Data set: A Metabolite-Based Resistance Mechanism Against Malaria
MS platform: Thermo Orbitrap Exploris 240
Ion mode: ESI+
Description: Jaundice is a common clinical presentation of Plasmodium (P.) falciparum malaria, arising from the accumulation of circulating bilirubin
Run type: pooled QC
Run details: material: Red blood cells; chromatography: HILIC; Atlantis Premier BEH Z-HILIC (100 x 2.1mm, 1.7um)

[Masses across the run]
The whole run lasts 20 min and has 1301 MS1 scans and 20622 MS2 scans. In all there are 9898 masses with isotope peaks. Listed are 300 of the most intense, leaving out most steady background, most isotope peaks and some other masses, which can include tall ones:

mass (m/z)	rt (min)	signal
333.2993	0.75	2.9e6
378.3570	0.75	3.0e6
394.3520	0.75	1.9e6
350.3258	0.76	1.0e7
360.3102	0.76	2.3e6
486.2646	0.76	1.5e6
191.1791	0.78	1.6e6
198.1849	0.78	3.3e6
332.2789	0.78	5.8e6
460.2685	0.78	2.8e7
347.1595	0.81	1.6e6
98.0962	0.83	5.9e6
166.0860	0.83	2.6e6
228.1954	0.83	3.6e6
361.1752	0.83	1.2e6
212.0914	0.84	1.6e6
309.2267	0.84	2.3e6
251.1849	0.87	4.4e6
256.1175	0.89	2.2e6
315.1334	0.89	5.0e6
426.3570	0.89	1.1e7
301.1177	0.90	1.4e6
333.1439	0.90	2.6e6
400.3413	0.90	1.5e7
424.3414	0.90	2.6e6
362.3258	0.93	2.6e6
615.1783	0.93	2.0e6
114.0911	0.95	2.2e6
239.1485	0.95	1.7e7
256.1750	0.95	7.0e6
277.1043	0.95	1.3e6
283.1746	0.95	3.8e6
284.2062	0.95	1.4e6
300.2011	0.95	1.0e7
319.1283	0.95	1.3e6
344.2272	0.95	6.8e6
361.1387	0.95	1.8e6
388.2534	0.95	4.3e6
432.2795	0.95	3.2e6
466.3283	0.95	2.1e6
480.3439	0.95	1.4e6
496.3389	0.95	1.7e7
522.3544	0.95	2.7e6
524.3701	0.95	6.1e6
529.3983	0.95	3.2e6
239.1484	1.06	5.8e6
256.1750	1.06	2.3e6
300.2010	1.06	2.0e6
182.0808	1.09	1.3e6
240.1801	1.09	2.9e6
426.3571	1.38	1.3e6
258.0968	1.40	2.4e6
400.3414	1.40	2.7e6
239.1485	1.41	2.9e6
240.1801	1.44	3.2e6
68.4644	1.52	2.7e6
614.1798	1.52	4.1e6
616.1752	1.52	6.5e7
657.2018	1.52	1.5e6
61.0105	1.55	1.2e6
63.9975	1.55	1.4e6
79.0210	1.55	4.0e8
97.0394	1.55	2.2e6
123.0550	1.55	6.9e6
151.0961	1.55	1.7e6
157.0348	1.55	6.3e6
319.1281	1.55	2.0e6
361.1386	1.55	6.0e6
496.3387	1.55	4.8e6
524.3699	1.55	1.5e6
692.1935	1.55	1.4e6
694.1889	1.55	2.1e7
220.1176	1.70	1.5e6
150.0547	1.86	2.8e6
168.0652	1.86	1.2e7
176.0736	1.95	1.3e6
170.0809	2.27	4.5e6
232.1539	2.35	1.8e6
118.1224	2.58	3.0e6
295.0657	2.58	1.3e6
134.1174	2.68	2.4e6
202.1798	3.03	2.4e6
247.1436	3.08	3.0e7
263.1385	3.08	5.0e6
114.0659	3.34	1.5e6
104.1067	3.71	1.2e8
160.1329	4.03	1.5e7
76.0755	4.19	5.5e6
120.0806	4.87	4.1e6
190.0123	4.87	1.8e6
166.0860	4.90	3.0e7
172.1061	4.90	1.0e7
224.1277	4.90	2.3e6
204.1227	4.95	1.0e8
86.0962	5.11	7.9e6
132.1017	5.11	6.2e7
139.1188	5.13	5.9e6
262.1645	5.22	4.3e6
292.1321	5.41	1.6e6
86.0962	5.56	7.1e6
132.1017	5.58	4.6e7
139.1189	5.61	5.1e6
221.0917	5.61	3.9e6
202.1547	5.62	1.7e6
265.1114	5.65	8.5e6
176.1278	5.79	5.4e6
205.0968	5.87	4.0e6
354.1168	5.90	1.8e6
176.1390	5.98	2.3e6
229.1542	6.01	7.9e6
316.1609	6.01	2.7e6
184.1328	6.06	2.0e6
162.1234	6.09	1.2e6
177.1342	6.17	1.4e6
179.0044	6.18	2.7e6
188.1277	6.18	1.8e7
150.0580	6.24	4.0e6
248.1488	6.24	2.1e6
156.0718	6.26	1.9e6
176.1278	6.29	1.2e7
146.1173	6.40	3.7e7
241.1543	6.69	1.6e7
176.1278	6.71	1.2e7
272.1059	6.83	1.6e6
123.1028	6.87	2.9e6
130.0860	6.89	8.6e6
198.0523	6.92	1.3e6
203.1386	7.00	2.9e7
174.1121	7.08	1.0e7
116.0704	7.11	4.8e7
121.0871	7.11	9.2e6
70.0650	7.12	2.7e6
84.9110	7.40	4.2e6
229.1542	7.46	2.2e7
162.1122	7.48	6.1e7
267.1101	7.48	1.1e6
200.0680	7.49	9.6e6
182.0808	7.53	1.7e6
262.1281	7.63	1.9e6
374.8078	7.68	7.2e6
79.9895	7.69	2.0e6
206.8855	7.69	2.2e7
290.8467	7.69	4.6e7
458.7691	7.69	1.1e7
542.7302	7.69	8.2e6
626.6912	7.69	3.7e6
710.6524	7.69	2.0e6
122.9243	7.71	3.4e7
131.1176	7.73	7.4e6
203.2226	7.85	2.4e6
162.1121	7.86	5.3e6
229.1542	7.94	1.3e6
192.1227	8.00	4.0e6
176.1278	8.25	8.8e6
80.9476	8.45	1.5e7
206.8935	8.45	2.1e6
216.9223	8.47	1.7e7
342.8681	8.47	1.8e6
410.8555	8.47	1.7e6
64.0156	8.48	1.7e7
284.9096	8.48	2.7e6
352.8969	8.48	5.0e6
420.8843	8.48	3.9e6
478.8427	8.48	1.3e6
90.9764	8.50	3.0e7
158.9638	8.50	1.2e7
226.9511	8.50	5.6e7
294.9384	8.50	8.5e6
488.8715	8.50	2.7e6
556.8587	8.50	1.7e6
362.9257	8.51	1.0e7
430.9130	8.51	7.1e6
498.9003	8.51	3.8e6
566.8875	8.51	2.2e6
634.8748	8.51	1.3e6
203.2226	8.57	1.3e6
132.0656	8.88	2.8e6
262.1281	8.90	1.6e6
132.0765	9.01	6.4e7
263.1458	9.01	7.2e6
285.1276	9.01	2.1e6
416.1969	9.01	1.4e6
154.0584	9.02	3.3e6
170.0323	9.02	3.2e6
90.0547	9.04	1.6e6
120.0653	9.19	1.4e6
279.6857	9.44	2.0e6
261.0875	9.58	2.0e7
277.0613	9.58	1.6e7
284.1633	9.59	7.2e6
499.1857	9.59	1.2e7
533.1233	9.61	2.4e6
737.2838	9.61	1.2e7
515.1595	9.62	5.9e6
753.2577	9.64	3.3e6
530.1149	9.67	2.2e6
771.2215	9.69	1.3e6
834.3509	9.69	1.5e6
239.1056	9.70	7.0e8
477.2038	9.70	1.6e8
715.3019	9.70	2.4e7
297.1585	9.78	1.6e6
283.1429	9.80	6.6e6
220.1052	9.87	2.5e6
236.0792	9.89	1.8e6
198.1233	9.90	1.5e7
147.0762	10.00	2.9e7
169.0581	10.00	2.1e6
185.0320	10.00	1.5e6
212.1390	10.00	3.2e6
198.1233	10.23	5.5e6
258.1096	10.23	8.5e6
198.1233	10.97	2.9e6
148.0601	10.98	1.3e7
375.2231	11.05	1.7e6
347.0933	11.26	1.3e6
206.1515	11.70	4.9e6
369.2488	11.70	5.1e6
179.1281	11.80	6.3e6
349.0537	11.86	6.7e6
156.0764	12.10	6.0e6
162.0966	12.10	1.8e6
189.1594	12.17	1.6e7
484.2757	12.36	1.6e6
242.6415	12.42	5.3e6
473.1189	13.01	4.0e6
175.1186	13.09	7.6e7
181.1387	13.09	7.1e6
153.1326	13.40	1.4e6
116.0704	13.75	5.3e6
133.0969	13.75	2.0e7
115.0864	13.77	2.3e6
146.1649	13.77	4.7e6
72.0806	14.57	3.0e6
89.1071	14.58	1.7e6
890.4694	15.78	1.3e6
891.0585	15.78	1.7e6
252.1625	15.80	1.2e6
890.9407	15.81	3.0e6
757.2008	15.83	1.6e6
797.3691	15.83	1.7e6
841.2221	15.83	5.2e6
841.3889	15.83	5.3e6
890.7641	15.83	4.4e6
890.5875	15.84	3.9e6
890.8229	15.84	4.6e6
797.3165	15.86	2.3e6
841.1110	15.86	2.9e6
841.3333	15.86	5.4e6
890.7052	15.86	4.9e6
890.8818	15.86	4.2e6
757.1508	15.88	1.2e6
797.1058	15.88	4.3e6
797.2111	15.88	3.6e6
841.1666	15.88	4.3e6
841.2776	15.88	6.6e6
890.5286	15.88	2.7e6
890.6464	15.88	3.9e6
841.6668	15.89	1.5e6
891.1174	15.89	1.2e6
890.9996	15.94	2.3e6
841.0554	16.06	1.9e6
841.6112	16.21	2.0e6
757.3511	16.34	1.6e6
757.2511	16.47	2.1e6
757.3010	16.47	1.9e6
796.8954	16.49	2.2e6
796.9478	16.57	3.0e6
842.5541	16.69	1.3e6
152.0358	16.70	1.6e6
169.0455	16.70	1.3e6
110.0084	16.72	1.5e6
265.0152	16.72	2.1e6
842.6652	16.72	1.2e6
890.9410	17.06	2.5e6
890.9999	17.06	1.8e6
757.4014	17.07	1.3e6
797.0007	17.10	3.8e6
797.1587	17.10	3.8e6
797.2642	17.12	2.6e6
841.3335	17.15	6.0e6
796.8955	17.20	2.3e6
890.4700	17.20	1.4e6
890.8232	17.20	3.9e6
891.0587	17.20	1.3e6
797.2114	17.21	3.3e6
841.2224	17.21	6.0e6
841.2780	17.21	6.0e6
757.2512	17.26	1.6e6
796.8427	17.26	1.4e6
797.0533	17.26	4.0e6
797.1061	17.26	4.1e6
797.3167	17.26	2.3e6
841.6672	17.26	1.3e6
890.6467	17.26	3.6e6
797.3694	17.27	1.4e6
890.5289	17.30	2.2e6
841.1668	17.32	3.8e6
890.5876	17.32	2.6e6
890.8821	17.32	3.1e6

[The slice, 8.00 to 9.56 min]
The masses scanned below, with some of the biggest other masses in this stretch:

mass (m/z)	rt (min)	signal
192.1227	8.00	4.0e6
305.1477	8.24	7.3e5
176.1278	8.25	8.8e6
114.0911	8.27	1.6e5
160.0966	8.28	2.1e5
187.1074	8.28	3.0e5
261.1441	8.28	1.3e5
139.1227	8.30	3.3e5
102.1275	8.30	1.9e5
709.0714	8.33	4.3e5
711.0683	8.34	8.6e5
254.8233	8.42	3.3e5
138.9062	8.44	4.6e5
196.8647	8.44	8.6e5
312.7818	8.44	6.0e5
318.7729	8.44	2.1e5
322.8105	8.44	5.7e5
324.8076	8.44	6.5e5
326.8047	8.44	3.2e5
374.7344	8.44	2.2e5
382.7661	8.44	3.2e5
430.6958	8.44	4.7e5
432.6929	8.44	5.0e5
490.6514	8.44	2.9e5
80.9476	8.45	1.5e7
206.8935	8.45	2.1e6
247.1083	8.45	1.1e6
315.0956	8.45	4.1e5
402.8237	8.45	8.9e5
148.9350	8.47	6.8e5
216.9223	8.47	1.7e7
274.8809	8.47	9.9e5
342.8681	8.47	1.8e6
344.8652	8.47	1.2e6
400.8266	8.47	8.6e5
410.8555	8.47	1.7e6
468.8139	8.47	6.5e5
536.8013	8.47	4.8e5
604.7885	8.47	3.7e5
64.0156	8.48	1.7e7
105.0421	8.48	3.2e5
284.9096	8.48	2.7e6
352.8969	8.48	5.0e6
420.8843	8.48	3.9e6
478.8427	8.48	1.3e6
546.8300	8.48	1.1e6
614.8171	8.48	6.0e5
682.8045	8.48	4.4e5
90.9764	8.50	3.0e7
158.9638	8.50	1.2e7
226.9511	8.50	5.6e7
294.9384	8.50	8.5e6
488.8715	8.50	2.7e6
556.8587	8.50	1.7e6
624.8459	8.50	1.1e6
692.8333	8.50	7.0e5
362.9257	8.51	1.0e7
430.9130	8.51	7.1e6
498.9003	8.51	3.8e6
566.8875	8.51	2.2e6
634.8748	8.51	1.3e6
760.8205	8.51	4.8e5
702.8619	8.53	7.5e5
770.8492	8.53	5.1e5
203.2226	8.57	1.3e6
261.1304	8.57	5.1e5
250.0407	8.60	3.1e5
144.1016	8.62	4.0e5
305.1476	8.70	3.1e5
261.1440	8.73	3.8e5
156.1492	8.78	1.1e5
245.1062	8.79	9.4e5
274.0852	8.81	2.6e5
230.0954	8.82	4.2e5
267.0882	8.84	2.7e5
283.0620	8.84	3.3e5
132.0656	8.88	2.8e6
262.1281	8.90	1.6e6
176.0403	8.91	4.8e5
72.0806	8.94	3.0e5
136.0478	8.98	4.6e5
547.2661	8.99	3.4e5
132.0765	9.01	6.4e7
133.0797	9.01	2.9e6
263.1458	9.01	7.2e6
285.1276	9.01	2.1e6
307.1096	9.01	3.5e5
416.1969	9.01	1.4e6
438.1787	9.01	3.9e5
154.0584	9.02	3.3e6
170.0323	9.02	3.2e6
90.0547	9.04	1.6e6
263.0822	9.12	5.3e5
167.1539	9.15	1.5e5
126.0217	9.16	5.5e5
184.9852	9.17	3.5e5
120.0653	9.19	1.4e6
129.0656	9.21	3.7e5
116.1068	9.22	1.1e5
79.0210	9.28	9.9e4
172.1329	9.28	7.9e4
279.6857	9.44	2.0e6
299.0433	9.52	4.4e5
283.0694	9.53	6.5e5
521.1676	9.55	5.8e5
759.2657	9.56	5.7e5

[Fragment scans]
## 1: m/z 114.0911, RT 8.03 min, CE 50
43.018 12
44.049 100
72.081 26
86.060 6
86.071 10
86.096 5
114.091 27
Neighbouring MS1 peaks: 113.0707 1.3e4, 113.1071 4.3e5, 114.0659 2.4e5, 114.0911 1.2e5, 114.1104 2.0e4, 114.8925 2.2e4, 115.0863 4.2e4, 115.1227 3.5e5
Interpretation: Ion formula C6H12NO+; adduct and structure open.
Peak formulas, by exact mass:
  114.091 = C6H12NO+ (precursor)
  86.096 = C5H12N+ loss of CO
  86.060 = C4H8NO+ loss of C2H4
  72.081 = C4H10N+ loss of C2H2O
  44.049 = C2H6N+ loss of C4H6O
  43.018 = C2H3O+ loss of C4H9N

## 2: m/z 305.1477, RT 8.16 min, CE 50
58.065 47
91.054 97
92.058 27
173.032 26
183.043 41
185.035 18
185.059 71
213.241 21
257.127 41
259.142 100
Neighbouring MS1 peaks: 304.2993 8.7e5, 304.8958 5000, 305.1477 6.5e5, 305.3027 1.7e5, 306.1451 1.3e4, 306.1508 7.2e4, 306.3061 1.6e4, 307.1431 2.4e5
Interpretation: Losses from the precursor: CH2O2 to 259.142. Small ions: 91.054 C7H7+, 58.065 C3H8N+.

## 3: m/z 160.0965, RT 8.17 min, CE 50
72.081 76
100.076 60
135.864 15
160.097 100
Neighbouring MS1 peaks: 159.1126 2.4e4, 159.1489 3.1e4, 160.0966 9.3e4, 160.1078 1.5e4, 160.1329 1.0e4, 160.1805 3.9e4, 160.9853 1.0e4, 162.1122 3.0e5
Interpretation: Likely formula C7H13NO3 ([M+H]+, ion C7H14NO3+).
Peak formulas, by exact mass:
  160.097 = C7H14NO3+ (precursor)
  100.076 = C5H10NO+ loss of C2H4O2
  72.081 = C4H10N+ loss of C3H4O3

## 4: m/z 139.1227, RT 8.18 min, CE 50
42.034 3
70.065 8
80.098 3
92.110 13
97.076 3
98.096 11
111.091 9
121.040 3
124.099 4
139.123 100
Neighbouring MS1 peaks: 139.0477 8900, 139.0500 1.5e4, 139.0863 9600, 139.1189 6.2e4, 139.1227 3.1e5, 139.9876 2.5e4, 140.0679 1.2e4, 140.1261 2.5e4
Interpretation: Ion formula C8H15N2+; adduct and structure open.
Peak formulas, by exact mass:
  139.123 = C8H15N2+ (precursor)
  111.091 = C6H11N2+ loss of C2H4
  98.096 = C6H12N+ loss of C2H3N
  97.076 = C5H9N2+ loss of C3H6
  70.065 = C4H8N+ loss of C4H7N
  42.034 = C2H4N+ loss of C6H11N

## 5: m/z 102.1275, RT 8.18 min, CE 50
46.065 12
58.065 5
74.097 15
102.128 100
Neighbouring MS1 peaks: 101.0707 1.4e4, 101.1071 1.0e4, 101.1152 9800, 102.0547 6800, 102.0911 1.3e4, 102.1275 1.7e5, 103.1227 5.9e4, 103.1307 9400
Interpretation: [M+H]+ of C6H15N, probably Triethylamine, CCN(CC)CC. Class: Organonitrogen compounds.
Peak formulas, by exact mass:
  102.128 = C6H16N+ (precursor)
  74.097 = C4H12N+ loss of C2H4
  58.065 = C3H8N+ loss of C3H8
  46.065 = C2H8N+ loss of C4H8
Structure candidates for C6H15N [M+H]+, most likely first:
  Triethylamine, CCN(CC)CC (0.71)
  something else (0.29)

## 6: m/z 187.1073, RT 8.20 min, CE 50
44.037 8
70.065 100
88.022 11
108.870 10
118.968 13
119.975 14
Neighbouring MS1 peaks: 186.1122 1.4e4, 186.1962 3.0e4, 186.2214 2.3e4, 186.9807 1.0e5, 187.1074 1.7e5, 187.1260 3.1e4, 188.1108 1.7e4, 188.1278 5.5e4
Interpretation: Likely formula C8H14N2O3 ([M+H]+, ion C8H15N2O3+).
Peak formulas, by exact mass:
  70.065 = C4H8N+
Structure candidates for C8H14N2O3 [M+H]+, most likely first:
  H-pro-ala-oh, CC(NC(=O)C1CCCN1)C(=O)O (0.30)
  Alanyl-proline, CC(N)C(=O)N1CCCC1C(=O)O (0.04)
  something else (0.66)

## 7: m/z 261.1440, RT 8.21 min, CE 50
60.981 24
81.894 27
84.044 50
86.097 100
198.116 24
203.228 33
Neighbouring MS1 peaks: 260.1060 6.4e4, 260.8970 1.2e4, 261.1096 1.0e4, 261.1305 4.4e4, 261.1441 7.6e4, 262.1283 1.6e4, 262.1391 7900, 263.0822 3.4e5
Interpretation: Likely formula C11H20N2O5 ([M+H]+, ion C11H21N2O5+). Class: Carboxylic acids and derivatives.
Peak formulas, by exact mass:
  86.097 = C5H12N+
  84.044 = C4H6NO+

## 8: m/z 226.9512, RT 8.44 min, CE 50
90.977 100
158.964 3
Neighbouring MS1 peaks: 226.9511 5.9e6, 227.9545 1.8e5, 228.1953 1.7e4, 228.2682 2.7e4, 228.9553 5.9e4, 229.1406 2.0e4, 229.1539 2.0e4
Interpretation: Likely salt cluster ion.

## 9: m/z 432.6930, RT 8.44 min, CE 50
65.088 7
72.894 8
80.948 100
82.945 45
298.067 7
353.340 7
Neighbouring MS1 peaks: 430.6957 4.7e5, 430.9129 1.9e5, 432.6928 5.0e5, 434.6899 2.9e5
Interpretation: Likely inorganic or metal-containing ion.

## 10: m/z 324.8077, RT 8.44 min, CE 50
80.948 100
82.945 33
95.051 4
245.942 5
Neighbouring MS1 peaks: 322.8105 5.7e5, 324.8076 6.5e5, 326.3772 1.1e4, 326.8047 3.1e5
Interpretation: Likely inorganic or metal-containing ion.

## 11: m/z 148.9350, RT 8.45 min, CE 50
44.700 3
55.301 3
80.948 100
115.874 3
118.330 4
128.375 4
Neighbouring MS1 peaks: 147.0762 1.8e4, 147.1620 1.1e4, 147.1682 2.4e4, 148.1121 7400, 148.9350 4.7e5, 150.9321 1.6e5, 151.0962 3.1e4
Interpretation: Probably not a sample metabolite as such: salt cluster ion, CHO2ClNa3+. This scan alone may not settle the call.

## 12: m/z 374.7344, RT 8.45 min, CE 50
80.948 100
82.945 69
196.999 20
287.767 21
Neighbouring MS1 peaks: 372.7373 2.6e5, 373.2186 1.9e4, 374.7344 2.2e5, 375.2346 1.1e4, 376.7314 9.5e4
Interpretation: Likely inorganic or metal-containing ion.

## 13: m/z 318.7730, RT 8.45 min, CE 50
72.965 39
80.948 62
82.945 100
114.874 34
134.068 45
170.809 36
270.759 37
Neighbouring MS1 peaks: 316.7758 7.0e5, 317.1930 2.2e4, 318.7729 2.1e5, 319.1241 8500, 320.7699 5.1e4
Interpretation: Likely inorganic or metal-containing ion.

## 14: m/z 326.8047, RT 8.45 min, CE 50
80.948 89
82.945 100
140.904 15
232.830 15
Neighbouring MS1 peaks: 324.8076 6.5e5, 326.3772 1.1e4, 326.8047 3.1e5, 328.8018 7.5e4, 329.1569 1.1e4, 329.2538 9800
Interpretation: Likely inorganic or metal-containing ion.

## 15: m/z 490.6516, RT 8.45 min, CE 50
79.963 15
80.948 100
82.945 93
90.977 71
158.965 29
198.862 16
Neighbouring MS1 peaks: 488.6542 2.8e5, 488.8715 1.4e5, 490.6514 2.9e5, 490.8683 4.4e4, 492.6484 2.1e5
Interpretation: Likely inorganic or metal-containing ion.

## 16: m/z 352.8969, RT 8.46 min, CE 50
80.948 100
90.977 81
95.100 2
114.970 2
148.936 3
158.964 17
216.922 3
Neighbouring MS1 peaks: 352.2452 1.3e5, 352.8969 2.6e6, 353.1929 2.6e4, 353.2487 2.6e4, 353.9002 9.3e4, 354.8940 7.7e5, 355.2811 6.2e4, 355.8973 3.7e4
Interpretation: Likely inorganic or metal-containing ion.

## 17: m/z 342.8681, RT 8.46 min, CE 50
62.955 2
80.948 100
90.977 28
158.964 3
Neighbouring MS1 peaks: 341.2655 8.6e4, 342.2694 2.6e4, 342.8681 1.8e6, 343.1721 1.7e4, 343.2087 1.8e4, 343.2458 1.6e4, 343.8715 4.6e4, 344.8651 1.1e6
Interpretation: Likely inorganic or metal-containing ion.

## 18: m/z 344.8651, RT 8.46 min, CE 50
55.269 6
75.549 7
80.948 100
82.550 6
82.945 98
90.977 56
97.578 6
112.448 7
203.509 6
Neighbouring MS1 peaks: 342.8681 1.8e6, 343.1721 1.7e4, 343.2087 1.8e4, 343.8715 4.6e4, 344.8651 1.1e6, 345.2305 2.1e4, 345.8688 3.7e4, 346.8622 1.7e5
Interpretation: Likely inorganic or metal-containing ion.

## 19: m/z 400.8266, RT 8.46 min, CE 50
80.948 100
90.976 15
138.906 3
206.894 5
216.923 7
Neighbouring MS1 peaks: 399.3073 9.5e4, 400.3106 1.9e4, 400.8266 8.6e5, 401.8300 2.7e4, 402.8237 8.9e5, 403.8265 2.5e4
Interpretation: Likely inorganic or metal-containing ion.

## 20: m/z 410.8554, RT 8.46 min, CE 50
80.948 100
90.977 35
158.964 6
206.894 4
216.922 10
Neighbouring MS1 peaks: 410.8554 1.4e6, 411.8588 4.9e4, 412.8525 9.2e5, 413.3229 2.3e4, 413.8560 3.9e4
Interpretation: Likely inorganic or metal-containing ion.

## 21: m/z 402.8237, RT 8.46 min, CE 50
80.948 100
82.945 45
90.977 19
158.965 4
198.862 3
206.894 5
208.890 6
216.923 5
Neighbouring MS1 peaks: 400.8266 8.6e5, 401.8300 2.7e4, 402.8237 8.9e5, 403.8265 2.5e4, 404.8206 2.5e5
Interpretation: Likely inorganic or metal-containing ion.

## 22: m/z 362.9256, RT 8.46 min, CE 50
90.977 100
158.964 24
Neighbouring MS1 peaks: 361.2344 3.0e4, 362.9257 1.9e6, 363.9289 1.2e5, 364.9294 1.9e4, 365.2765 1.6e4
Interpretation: Likely salt cluster ion.

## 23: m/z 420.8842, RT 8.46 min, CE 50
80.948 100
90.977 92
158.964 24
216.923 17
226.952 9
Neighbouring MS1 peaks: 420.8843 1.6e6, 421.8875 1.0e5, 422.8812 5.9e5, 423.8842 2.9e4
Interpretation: Likely inorganic or metal-containing ion.

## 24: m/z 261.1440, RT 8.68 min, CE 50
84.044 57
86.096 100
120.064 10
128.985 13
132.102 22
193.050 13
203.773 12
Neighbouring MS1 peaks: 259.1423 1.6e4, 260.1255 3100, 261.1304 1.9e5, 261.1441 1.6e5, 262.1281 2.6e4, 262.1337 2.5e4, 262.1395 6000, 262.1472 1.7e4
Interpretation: Likely formula C11H20N2O5 ([M+H]+, ion C11H21N2O5+). Class: Carboxylic acids and derivatives.
Peak formulas, by exact mass:
  132.102 = C6H14NO2+
  86.096 = C5H12N+
  84.044 = C4H6NO+
Structure candidates for C11H20N2O5 [M+H]+, most likely first:
  gamma-Glutamylleucine, CC(C)CC(NC(=O)CCC(N)C(=O)O)C(=O)O (0.19)
  gamma-Glu-Ile, CCC(C)C(NC(=O)CCC(N)C(=O)O)C(=O)O (0.11)
  Glu-Leu, CC(C)CC(NC(=O)C(N)CCC(=O)O)C(=O)O (0.09)
  something else (0.61)

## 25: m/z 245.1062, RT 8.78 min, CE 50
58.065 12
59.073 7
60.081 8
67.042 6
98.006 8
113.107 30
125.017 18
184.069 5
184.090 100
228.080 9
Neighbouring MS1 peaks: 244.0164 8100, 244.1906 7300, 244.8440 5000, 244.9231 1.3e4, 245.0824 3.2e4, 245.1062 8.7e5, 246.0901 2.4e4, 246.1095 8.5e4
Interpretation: Ion formula C9H17N4O2S+; adduct and structure open.
Peak formulas, by exact mass:
  228.080 = C9H14N3O2S+ loss of NH3
  184.090 = C8H14N3S+ loss of CH3NO2
  125.017 = C5H5N2S+
  113.107 = C6H13N2+
  98.006 = C4H4NS+
  60.081 = C3H10N+
  58.065 = C3H8N+

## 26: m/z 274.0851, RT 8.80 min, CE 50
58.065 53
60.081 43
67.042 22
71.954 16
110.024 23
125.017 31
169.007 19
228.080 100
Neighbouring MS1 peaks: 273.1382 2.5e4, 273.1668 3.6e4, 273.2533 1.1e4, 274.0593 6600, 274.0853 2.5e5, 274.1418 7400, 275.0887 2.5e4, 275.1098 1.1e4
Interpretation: Ion formula probably C10H16N3O4S+.
Peak formulas, by exact mass:
  228.080 = C9H14N3O2S+ loss of CH2O2
  169.007 = C6H5N2O2S+
  125.017 = C5H5N2S+
  110.024 = C5H4NO2+
  60.081 = C3H10N+
  58.065 = C3H8N+

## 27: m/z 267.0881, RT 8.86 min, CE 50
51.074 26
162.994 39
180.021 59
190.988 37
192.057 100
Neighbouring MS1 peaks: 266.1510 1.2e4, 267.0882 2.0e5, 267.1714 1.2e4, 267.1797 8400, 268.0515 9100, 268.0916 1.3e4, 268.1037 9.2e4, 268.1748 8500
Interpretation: Comes out with scan 25, and together they fit one molecule, C9H16N4O2S, as [M+H]+ there and [M+Na]+ here. The ion is then C9H16N4NaO2S+.
Peak formulas, by exact mass:
  192.057 = C7H11N3NaS+ loss of C2H5NO2
  180.021 = C5H7N3NaOS+ loss of C4H9NO
  162.994 = C5H4N2NaOS+

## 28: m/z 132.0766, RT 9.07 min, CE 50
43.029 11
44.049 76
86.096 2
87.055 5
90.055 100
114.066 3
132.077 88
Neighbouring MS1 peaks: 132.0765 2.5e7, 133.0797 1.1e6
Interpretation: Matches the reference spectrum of Creatine. Formula C4H9N3O2, ion [M+H]+, structure CN(CC(=O)O)C(=N)N. A positional isomer or stereoisomer could give the same spectrum.
Peak formulas, by exact mass:
  132.077 = C4H10N3O2+ (precursor)
  114.066 = C4H8N3O+ loss of H2O
  90.055 = C3H8NO2+ loss of CH2N2
  87.055 = C3H7N2O+ loss of CH3NO
  44.049 = C2H6N+ loss of C2H4N2O2

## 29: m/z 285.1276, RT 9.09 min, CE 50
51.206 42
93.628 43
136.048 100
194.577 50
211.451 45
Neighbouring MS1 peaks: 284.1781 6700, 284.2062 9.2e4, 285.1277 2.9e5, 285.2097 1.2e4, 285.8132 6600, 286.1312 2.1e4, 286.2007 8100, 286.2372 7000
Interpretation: Elutes with scan 28, and together they fit one molecule, C4H9N3O2, as [M+H]+ there and [2M+Na]+ here. So this ion is probably C8H18N6NaO4+.

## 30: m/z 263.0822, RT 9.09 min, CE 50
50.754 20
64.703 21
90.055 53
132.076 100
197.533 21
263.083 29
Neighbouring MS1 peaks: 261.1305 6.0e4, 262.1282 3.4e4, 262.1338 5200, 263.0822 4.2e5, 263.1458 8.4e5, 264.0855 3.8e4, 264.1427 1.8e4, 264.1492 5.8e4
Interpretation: Ion formula C8H20KN2O3S+; adduct and structure open. This ion alone may not settle the call. Some main peaks are unassigned, so the spectrum may be mixed. The spectrum may be mixed.

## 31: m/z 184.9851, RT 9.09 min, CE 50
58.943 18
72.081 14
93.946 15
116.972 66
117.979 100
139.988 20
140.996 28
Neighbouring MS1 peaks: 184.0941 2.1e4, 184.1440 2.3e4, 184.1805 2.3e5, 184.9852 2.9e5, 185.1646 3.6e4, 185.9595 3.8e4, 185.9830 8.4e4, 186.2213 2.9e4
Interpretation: Likely inorganic or metal-containing ion.

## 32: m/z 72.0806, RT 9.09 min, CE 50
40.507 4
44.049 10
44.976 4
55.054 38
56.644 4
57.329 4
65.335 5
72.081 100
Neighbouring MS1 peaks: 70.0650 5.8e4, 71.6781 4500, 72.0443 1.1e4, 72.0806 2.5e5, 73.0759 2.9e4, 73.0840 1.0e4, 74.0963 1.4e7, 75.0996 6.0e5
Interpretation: Likely formula C4H9N ([M+H]+, ion C4H10N+).
Peak formulas, by exact mass:
  72.081 = C4H10N+ (precursor)
  55.054 = C4H7+ loss of NH3
  44.049 = C2H6N+ loss of C2H4
Structure candidates for C4H9N [M+H]+, most likely first:
  Pyrrolidine, C1CCNC1 (0.18)
  something else (0.82)

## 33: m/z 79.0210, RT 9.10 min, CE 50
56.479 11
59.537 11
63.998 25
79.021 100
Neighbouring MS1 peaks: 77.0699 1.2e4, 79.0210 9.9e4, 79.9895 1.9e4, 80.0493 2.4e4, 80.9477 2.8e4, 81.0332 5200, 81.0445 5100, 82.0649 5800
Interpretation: [M+H]+ of C2H6OS, probably Dimethyl sulfoxide, C[S+](C)[O-]. This scan alone may not settle the call.
Structure candidates for C2H6OS [M+H]+, most likely first:
  Dimethyl sulfoxide, C[S+](C)[O-] (0.74)
  2-Mercaptoethanol, OCCS (0.10)
  CC[SH]=O (0.03)
  something else (0.13)

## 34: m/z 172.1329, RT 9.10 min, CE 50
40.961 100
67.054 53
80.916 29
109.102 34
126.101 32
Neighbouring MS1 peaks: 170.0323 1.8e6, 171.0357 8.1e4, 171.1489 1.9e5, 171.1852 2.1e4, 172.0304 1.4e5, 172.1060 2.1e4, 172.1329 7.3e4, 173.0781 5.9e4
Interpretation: Ion formula C9H18NO2+; adduct and structure open. Some main peaks are unassigned, so the spectrum may be mixed. The spectrum may be mixed.

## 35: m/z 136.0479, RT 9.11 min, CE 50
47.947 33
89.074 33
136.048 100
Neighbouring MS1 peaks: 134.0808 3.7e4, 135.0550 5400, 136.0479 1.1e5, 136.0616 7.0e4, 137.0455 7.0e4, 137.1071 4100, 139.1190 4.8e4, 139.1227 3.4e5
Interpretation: Ion formula C4H7N3NaO+; adduct and structure open. This ion alone may not settle the call.

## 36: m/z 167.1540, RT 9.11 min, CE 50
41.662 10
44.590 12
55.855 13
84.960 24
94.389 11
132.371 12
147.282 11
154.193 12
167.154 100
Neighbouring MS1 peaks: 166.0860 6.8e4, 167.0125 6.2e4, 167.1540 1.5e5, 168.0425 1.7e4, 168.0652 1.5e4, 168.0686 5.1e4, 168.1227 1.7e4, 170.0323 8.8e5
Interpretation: Ion formula C10H19N2+; adduct and structure open. This scan alone may not settle the call. Some main peaks are unassigned, so the spectrum may be mixed.

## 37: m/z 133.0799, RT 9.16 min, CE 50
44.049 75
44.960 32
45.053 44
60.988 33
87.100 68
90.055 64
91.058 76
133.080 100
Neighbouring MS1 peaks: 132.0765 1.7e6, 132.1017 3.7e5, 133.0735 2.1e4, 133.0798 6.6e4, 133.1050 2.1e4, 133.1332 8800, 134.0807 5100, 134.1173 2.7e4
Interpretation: Ion formula C4H10N3O2+; adduct and structure open. What was isolated is the M+1 isotope of that ion.

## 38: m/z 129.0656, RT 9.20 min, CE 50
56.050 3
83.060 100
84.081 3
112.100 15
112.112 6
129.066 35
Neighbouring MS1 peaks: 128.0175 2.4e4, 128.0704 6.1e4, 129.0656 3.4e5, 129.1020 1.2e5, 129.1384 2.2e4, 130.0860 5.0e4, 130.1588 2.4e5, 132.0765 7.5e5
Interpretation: Likely formula C5H8N2O2 ([M+H]+, ion C5H9N2O2+). Class: Carboxylic acids and derivatives.
Peak formulas, by exact mass:
  129.066 = C5H9N2O2+ (precursor)
  83.060 = C4H7N2+ loss of CH2O2
Structure candidates for C5H8N2O2 [M+H]+, most likely first:
  3-methyl-4,5-dihydro-1H-pyrazole-5-carboxylic acid, CC1=NNC(C(=O)O)C1 (0.10)
  2-Amino-4-cyanobutanoic acid, N#CCCC(N)C(=O)O (0.06)
  2-methyl-4,5-dihydro-1H-imidazole-5-carboxylic acid, CC1=NCC(C(=O)O)N1 (0.05)
  1,4,5,6-tetrahydropyridazine-6-carboxylic acid, O=C(O)C1CCC=NN1 (0.04)
  something else (0.75)

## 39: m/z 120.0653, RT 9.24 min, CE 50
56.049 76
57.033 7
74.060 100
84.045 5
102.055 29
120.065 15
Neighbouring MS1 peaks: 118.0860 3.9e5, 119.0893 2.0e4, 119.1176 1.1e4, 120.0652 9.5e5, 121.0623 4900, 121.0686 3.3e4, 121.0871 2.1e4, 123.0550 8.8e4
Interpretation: Likely formula C4H9NO3 ([M+H]+, ion C4H10NO3+). Class: Carboxylic acids and derivatives.
Peak formulas, by exact mass:
  120.065 = C4H10NO3+ (precursor)
  102.055 = C4H8NO2+ loss of H2O
  84.045 = C4H6NO+ loss of 2 H2O
  74.060 = C3H8NO+ loss of CH2O2
  57.033 = C3H5O+ loss of CH5NO2
  56.049 = C3H6N+ loss of CH2O2 + H2O
Structure candidates for C4H9NO3 [M+H]+, most likely first:
  threonine, CC(O)C(N)C(=O)O (0.16)
  something else (0.84)

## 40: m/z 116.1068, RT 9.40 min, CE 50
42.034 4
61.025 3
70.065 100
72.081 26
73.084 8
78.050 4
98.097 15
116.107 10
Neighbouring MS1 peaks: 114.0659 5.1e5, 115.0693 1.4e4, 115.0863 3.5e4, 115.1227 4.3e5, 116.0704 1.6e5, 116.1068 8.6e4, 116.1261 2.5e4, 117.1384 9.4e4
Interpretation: Ion formula C6H14NO+; adduct and structure open.
Peak formulas, by exact mass:
  116.107 = C6H14NO+ (precursor)
  98.097 = C6H12N+ loss of H2O
  72.081 = C4H10N+ loss of C2H4O
  70.065 = C4H8N+ loss of C2H6O
  42.034 = C2H4N+ loss of C4H10O

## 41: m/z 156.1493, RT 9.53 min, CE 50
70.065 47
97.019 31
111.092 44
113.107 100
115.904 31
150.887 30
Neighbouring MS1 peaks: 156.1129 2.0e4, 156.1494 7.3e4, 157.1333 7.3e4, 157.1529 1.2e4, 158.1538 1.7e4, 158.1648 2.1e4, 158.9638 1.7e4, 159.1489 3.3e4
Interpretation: Ion formula C8H18N3+; adduct and structure open.
Peak formulas, by exact mass:
  113.107 = C6H13N2+ loss of C2H5N
  111.092 = C6H11N2+ loss of C2H7N
  70.065 = C4H8N+ loss of C4H10N2

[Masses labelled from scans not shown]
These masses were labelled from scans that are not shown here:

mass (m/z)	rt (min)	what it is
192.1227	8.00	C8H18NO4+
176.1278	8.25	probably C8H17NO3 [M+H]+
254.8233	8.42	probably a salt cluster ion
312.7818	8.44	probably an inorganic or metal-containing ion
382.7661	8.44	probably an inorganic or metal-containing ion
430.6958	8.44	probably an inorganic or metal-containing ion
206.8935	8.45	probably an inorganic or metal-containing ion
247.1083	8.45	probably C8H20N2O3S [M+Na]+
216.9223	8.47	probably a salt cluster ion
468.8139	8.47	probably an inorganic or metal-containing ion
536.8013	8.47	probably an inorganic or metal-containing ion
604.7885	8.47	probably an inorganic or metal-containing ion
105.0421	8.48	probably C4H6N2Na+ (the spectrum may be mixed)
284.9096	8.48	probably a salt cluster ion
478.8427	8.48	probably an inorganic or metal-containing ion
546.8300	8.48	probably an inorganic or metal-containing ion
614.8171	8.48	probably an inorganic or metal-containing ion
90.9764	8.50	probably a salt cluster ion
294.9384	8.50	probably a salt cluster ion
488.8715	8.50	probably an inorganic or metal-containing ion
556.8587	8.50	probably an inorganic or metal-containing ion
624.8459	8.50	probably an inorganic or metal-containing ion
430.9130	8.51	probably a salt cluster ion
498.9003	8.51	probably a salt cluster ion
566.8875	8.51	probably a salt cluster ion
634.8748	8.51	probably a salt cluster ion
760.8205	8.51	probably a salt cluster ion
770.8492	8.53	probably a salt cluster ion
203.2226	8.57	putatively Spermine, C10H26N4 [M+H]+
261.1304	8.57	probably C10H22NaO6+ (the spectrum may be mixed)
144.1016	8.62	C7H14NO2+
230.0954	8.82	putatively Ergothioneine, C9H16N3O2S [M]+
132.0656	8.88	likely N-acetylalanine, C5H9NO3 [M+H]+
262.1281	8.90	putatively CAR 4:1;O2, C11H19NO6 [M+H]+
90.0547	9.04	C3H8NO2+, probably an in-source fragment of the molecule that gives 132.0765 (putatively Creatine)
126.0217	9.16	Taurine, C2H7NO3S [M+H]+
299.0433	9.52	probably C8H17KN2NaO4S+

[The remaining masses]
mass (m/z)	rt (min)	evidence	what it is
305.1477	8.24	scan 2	unassigned
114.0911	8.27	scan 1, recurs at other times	C6H12NO+ (perhaps background, or a peak's tail)
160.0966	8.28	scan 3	probably C7H13NO3 [M+H]+
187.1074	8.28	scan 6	probably C8H14N2O3 [M+H]+
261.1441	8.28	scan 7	probably C11H20N2O5 [M+H]+
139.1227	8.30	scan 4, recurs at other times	C8H15N2+ (perhaps background, or a peak's tail)
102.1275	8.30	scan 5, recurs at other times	likely Triethylamine, C6H15N [M+H]+, usually a lab contaminant (perhaps background, or a peak's tail)
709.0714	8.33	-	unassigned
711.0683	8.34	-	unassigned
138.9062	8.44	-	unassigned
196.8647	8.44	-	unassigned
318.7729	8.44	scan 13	probably an inorganic or metal-containing ion
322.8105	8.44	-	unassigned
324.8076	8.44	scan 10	probably an inorganic or metal-containing ion
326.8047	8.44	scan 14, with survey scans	probably an isotope peak of 324.8076
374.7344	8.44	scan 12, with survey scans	probably an isotope peak of 372.7373
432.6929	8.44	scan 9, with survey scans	probably an isotope peak of 430.6958
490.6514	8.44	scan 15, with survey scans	probably an isotope peak of 488.6543
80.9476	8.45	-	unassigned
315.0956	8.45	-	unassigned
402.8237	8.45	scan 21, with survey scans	probably an isotope peak of 400.8266
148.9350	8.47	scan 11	probably a salt cluster ion
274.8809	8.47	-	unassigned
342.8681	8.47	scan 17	probably an inorganic or metal-containing ion
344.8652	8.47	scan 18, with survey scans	probably an isotope peak of 342.8681
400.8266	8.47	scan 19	probably an inorganic or metal-containing ion
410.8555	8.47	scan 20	probably an inorganic or metal-containing ion
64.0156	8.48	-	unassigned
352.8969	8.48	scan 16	probably an inorganic or metal-containing ion
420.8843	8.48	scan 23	probably an inorganic or metal-containing ion
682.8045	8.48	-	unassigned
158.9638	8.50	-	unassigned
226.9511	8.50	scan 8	probably a salt cluster ion
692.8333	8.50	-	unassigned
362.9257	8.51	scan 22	probably a salt cluster ion
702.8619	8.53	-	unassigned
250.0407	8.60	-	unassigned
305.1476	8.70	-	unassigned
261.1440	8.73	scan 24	probably C11H20N2O5 [M+H]+
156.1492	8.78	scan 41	C8H18N3+
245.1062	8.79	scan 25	C9H17N4O2S+, which with 267.0882 and 283.0620 fits [M+H]+ of C9H16N4O2S
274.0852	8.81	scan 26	tentatively C10H16N3O4S+
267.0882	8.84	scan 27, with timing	probably [M+Na]+ of the molecule that gives 245.1062 (C9H16N4O2S)
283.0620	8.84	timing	probably [M+K]+ of the molecule that gives 245.1062 (C9H16N4O2S)
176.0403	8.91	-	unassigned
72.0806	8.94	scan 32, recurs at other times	probably C4H9N [M+H]+ (perhaps background, or a peak's tail)
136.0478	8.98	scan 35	probably C4H7N3NaO+
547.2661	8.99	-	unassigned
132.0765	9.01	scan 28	putatively Creatine, C4H9N3O2 [M+H]+
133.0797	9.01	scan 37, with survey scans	probably an isotope peak of 132.0765
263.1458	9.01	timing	probably [2M+H]+ of the molecule that gives 132.0765 (putatively Creatine)
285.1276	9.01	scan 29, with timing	probably [2M+Na]+ of the molecule that gives 132.0765 (putatively Creatine)
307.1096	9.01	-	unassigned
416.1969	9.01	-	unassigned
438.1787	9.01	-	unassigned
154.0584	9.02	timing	probably [M+Na]+ of the molecule that gives 132.0765 (putatively Creatine)
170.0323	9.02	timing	probably [M+K]+ of the molecule that gives 132.0765 (putatively Creatine)
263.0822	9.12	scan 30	probably C8H20KN2O3S+ (the spectrum may be mixed)
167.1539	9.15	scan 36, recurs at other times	probably C10H19N2+ (the spectrum may be mixed) (perhaps background, or a peak's tail)
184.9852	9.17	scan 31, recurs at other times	probably an inorganic or metal-containing ion (perhaps background, or a peak's tail)
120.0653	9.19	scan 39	probably C4H9NO3 [M+H]+
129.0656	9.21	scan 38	probably C5H8N2O2 [M+H]+
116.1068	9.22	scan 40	C6H14NO+
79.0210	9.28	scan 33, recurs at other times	likely Dimethyl sulfoxide, C2H6OS [M+H]+, usually a lab contaminant (perhaps background, or a peak's tail)
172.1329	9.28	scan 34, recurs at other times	probably C9H18NO2+ (the spectrum may be mixed) (perhaps background, or a peak's tail)
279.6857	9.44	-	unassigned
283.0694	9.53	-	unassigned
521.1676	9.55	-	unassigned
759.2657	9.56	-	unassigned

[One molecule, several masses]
- At 8.79 min, 3 masses probably come from one molecule, C9H16N4O2S: 245.1062 [M+H]+, 267.0882 [M+Na]+ and 283.0620 [M+K]+.
- At 9.01 min, 6 masses probably come from one molecule, putatively Creatine (C4H9N3O2): 132.0765 [M+H]+, 154.0584 [M+Na]+, 170.0323 [M+K]+, 263.1458 [2M+H]+, 285.1276 [2M+Na]+ and 90.0547 fragment.